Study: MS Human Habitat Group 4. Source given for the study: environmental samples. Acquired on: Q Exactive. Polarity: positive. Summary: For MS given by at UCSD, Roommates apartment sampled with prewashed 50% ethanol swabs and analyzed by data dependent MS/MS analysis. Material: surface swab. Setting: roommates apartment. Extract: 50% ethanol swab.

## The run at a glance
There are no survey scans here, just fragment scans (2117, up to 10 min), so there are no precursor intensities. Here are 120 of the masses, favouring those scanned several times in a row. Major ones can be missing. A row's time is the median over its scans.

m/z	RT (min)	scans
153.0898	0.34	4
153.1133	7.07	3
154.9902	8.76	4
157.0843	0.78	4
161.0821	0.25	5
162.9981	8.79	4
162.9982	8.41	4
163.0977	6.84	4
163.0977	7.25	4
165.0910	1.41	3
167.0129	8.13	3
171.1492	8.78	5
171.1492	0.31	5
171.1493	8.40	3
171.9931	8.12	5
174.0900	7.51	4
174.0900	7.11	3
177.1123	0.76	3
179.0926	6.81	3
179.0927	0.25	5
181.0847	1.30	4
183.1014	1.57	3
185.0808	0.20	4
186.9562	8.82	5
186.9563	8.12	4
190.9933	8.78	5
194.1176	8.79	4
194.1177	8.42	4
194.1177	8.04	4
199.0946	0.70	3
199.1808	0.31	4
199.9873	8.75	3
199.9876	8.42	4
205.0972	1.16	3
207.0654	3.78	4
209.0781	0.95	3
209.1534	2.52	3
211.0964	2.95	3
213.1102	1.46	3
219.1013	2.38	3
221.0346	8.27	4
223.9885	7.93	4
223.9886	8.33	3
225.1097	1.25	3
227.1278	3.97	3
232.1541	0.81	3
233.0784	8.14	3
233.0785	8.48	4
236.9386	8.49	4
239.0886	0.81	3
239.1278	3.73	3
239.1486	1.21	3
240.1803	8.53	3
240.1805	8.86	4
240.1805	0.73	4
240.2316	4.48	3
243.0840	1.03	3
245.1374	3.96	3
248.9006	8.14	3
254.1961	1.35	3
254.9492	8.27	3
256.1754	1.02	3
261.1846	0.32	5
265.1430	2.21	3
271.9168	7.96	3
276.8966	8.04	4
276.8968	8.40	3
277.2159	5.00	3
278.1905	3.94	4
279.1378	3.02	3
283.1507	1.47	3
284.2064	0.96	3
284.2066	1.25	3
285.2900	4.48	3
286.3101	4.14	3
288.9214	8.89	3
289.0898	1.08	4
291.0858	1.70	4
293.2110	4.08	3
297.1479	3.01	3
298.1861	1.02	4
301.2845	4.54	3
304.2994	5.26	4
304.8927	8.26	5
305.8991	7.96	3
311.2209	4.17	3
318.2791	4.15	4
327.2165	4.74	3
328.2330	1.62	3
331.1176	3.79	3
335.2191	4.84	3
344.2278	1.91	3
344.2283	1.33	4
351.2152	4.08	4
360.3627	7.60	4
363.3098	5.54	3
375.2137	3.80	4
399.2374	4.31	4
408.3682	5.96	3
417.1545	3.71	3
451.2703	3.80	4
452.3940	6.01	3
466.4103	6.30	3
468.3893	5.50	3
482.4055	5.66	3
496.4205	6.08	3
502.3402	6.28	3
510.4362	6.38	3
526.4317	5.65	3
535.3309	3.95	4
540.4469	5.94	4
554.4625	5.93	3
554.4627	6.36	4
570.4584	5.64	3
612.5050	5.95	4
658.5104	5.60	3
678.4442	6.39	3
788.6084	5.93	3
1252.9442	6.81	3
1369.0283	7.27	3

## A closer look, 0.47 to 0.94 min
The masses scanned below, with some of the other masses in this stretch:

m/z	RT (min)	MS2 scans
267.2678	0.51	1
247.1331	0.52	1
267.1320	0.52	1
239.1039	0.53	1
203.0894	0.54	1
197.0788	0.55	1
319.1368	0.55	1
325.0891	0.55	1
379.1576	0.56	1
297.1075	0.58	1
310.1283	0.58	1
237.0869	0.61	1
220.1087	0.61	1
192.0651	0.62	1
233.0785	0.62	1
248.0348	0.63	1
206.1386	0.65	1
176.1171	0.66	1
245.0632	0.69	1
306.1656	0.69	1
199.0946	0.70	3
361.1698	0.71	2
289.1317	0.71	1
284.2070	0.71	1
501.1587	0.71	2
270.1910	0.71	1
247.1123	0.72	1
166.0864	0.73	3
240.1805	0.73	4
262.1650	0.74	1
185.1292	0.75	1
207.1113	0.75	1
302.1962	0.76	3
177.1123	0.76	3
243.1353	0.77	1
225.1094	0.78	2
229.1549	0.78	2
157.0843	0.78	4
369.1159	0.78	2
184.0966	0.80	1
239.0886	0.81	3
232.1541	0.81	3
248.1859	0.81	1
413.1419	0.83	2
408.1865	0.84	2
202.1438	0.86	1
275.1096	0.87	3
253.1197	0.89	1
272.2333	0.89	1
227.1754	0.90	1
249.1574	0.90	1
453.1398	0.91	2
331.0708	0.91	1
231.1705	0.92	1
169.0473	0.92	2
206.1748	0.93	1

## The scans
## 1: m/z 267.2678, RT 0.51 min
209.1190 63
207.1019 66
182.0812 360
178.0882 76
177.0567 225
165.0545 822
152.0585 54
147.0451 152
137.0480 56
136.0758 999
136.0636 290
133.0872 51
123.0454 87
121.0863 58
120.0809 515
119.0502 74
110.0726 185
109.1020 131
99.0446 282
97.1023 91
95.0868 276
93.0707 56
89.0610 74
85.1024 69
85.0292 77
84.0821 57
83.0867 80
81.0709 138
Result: By mass alone: 109.1020 C8H13+. Formula: undetermined. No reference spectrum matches.

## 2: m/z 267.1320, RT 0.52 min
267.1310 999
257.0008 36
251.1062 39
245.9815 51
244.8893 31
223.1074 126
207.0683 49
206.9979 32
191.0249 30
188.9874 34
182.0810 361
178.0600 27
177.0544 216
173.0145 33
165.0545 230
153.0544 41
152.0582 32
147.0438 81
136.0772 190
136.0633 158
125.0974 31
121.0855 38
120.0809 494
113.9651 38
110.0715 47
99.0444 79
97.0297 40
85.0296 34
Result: By mass alone: 110.0715 C5H8N3+, 99.0444 C5H7O2+. Formula: undetermined. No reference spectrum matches.

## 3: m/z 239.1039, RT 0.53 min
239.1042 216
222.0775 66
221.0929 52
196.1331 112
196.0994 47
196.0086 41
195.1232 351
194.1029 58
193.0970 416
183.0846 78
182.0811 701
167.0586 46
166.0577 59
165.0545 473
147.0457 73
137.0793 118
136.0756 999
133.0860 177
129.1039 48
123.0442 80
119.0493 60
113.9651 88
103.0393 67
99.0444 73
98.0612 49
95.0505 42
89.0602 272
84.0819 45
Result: By mass alone: 136.0756 C8H10NO+, 123.0442 C7H7O2+, 103.0393 C4H7O3+, 99.0444 C5H7O2+, 89.0602 C4H9O2+. Often a marker: 136.0756 (tyrosine immonium), 89.0602 (polyethylene glycol unit); isomers are possible. Formula: undetermined. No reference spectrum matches.

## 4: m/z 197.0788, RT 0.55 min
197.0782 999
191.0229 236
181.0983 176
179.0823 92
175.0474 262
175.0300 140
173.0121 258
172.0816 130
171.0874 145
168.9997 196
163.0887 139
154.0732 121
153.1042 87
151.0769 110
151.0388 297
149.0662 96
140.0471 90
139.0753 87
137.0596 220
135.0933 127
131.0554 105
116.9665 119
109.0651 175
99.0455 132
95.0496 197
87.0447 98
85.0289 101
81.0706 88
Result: Ion formula probably C8H14NaO4+. This ion alone may not settle the call. Much of the strong signal is not assigned to this ion.

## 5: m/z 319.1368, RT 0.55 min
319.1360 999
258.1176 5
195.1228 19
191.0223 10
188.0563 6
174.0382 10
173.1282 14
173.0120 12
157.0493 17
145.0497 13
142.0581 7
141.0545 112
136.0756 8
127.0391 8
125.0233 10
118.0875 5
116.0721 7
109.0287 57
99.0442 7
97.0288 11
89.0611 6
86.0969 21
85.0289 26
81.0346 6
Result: By mass alone: 125.0233 C6H5O3+, 109.0287 C6H5O2+, 97.0288 C5H5O2+, 86.0969 C5H12N+, 85.0289 C4H5O2+. Often a marker: 86.0969 (leucine or isoleucine immonium); isomers are possible. Formula: undetermined. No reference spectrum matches.

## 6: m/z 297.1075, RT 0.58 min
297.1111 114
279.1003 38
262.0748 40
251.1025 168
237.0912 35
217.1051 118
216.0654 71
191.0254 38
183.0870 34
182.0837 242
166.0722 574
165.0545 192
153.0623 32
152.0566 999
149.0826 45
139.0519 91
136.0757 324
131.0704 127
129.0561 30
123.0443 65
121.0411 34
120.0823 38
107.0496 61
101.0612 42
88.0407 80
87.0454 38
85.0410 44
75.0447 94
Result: Neutral losses: CH2O2 to 251.1025. Ion formula probably C13H17N2O6+. The call may need more than this one scan.

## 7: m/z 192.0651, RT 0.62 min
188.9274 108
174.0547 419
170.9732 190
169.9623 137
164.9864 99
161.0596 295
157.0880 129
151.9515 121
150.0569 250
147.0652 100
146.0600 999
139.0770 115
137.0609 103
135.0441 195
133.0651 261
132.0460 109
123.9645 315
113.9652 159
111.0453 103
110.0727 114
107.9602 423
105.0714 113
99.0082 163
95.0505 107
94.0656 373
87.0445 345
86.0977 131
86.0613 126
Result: Neutral losses: H2O to 174.0547, CH2O2 to 146.0600. Ion formula C10H10NO3+; adduct and structure open. May be an in-source fragment.

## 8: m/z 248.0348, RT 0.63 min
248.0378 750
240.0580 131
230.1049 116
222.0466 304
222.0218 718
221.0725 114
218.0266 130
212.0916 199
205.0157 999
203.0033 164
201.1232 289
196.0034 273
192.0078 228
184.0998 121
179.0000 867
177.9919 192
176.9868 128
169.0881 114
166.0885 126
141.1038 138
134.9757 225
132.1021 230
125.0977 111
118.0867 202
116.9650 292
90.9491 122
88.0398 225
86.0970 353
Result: By mass alone: 88.0398 C3H6NO2+. Formula: undetermined. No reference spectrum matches.

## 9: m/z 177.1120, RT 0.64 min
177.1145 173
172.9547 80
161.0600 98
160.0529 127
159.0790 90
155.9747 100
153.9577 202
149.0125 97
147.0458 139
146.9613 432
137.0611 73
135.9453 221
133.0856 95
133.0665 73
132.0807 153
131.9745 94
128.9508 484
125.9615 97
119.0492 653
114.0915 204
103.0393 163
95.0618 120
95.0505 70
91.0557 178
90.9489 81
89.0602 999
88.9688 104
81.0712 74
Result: Ion formula probably C8H17O4+. Much of the strong signal is not assigned to this ion.

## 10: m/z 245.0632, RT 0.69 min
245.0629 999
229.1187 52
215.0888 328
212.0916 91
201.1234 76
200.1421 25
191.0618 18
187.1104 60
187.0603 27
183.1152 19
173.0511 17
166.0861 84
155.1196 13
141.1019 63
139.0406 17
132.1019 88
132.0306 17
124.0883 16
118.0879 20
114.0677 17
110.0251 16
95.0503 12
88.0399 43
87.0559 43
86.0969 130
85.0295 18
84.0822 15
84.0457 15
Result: By mass alone: 88.0399 C3H6NO2+, 87.0559 C3H7N2O+. Formula: undetermined. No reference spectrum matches.

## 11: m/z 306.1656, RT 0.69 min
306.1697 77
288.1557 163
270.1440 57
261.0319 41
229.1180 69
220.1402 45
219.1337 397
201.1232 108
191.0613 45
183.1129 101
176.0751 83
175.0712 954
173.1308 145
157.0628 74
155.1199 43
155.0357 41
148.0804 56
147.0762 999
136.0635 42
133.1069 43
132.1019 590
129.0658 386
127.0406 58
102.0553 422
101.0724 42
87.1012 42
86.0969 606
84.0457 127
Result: C12H24N3O6+; most likely C12H23N3O6 as [M+H]+. No structure assigned. Estimated probability 0.98.
Ranked candidates for C12H23N3O6 [M+H]+:
- 49% Ser-Ser-Leu, CC(C)CC(NC(=O)C(CO)NC(=O)C(N)CO)C(=O)O
- 10% Ser-Ser-Ile, CCC(C)C(NC(=O)C(CO)NC(=O)C(N)CO)C(=O)O
- 41% none of these

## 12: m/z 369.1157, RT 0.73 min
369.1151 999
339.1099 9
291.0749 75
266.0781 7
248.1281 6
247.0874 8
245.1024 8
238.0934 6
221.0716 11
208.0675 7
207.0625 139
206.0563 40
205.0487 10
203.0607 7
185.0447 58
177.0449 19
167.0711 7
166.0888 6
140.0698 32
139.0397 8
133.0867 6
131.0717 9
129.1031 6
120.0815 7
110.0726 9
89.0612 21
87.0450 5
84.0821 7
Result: C15H22NaO9+; most likely C15H22O9 as [M+Na]+. No structure assigned. Estimated probability 0.90.

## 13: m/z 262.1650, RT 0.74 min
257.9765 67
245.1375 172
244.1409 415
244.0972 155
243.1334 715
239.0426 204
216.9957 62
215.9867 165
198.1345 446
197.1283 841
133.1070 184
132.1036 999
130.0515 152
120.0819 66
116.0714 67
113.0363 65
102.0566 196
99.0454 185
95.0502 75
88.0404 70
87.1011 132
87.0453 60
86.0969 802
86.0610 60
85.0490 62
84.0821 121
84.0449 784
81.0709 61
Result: Ion formula C12H24NO5+; adduct and structure open. This scan alone may not settle the call. Much of the strong signal is not assigned to this ion.

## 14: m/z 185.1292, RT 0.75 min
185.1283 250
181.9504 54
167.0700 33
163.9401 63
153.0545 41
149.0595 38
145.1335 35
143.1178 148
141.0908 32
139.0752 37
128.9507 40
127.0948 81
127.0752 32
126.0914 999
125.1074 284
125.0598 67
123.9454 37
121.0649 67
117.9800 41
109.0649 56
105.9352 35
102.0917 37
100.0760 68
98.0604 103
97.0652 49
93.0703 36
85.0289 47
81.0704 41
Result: Neutral losses: C2H2O to 143.1178, C2H4O2 to 125.1074. C9H17N2O2+; most likely C9H16N2O2 as [M+H]+. No structure assigned. Estimated probability 0.81.
Ranked candidates for C9H16N2O2 [M+H]+:
- 47% N-[3-(2-oxopyrrolidin-1-yl)propyl]acetamide, CC(=O)NCCCN1CCCC1=O
- 53% none of these

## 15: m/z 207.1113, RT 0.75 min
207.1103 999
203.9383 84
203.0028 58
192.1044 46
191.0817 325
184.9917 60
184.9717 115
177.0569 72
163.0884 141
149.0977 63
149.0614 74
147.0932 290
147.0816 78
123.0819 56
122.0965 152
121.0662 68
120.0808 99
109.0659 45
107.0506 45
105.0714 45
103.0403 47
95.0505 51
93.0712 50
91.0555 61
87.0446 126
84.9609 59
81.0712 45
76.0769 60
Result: Appears at about the same time as scan 14, and together they fit one molecule, C9H16N2O2, as [M+H]+ there and [M+Na]+ here. That would make the ion C9H16N2NaO2+.

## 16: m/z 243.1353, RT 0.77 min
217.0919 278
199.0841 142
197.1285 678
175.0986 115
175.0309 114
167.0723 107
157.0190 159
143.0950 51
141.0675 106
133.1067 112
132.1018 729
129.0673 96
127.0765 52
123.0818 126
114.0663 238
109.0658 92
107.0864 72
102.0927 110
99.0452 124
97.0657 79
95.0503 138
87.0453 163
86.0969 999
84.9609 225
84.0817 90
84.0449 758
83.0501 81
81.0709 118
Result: By mass alone: 132.1018 C6H14NO2+, 86.0969 C5H12N+, 84.0449 C4H6NO+. Often a marker: 86.0969 (leucine or isoleucine immonium), 84.0449 (glutamate or glutamine fragment); isomers are possible. Formula: undetermined. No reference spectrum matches.

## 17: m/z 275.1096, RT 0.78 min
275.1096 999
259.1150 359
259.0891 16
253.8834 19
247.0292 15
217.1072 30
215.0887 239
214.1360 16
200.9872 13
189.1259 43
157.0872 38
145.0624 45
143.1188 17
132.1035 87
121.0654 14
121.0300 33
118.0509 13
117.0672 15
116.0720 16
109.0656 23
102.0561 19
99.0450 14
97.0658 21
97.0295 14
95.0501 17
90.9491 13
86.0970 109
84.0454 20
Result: Neutral losses: C2H4O2 to 215.0887. By mass alone: 109.0656 C7H9O+. Formula: undetermined. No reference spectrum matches.

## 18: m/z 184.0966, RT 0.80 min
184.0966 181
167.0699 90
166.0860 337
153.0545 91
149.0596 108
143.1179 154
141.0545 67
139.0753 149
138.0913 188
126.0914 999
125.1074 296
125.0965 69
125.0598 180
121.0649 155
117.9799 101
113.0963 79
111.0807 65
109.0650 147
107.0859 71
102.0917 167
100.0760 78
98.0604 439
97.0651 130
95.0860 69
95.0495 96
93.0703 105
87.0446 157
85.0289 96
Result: Ion formula C9H14NO3+; adduct and structure open. Estimated probability 0.99.

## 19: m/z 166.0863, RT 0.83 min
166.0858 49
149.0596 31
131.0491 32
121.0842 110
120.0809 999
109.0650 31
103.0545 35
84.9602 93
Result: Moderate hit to Phenylalanine, OC(=O)C(N)Cc1ccccc1; C9H11NO2 as [M+H]+. The formula is firmer than the structure.

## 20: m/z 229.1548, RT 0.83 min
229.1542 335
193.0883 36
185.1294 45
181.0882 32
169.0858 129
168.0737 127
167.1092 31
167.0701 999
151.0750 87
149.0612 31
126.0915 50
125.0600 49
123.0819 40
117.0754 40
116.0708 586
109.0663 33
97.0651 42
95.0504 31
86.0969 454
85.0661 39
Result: C11H21N2O3+; most likely C11H20N2O3 as [M+H]+. No structure assigned. This scan alone may not settle the call. Estimated probability 0.87.

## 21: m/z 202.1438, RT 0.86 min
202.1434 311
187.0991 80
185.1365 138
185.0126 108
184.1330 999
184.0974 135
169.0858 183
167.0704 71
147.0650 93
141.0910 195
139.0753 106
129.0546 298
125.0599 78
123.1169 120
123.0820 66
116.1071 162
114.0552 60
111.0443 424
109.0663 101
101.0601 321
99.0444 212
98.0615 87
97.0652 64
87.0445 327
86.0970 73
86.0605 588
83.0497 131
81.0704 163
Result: C10H20NO3+; most likely C10H19NO3 as [M+H]+. No structure assigned. Estimated probability 0.89.

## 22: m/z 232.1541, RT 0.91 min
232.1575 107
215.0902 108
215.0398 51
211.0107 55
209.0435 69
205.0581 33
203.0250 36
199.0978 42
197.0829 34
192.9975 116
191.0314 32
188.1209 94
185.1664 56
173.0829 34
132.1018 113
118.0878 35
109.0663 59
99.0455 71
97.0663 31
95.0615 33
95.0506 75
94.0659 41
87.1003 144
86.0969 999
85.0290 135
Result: Ion formula C11H22NO4+; adduct and structure open. Estimated probability 1.00. Likely class: Carboxylic acids and derivatives.

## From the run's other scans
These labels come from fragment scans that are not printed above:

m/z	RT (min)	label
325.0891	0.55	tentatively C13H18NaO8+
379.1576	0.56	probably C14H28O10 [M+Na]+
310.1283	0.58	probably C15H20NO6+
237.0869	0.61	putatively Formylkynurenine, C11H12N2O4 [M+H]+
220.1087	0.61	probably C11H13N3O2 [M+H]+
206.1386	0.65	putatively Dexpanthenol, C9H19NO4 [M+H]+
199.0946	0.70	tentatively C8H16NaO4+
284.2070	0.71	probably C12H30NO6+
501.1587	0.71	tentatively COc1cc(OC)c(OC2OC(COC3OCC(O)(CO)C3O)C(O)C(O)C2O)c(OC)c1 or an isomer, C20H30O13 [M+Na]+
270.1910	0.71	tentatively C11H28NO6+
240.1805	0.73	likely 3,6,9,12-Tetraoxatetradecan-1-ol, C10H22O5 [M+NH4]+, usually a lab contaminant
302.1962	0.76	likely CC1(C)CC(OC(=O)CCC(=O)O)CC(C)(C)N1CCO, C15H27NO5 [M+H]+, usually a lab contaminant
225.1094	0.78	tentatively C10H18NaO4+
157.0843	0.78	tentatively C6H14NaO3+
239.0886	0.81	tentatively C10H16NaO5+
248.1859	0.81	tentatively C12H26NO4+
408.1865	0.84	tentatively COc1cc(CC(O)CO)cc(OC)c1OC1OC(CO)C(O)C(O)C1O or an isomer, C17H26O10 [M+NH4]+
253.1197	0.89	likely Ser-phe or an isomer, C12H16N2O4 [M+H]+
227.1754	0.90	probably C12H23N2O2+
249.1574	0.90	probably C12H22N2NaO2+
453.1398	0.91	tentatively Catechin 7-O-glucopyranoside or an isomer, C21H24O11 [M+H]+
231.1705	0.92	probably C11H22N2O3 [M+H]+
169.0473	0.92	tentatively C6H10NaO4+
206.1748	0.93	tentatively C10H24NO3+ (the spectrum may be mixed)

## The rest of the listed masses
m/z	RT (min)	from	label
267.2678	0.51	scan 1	unknown
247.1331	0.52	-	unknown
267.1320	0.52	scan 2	unknown
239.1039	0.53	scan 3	unknown
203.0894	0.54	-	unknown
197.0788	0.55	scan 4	tentatively C8H14NaO4+ (the spectrum may be mixed)
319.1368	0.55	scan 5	unknown
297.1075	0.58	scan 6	tentatively C13H17N2O6+
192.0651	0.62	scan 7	probably C10H10NO3+
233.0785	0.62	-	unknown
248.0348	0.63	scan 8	unknown
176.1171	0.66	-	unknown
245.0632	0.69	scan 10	unknown
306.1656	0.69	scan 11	probably C12H23N3O6 [M+H]+
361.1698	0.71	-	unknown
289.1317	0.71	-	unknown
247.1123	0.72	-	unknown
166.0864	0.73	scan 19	tentatively Phenylalanine or an isomer, C9H11NO2 [M+H]+
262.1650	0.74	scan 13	probably C12H24NO5+ (the spectrum may be mixed)
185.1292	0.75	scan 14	probably C9H16N2O2 [M+H]+
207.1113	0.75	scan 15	tentatively C9H16N2NaO2+
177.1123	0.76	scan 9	tentatively C8H17O4+ (the spectrum may be mixed)
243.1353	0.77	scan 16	unknown
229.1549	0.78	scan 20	probably C11H20N2O3 [M+H]+
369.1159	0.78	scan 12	probably C15H22O9 [M+Na]+
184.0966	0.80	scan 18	C9H14NO3+
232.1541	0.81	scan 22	C11H22NO4+
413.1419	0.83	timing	probably [M+Na]+ of the molecule that gives 408.1865 (tentatively COc1cc(CC(O)CO)cc(OC)c1OC1OC(CO)C(O)C(O)C1O or an isomer)
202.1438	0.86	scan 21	probably C10H19NO3 [M+H]+
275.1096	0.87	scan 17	unknown
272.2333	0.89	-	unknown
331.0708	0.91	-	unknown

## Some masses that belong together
- At 0.84 min, 2 masses probably come from one molecule, tentatively COc1cc(CC(O)CO)cc(OC)c1OC1OC(CO)C(O)C(O)C1O or an isomer (C17H26O10): 408.1865 [M+NH4]+ and 413.1419 [M+Na]+.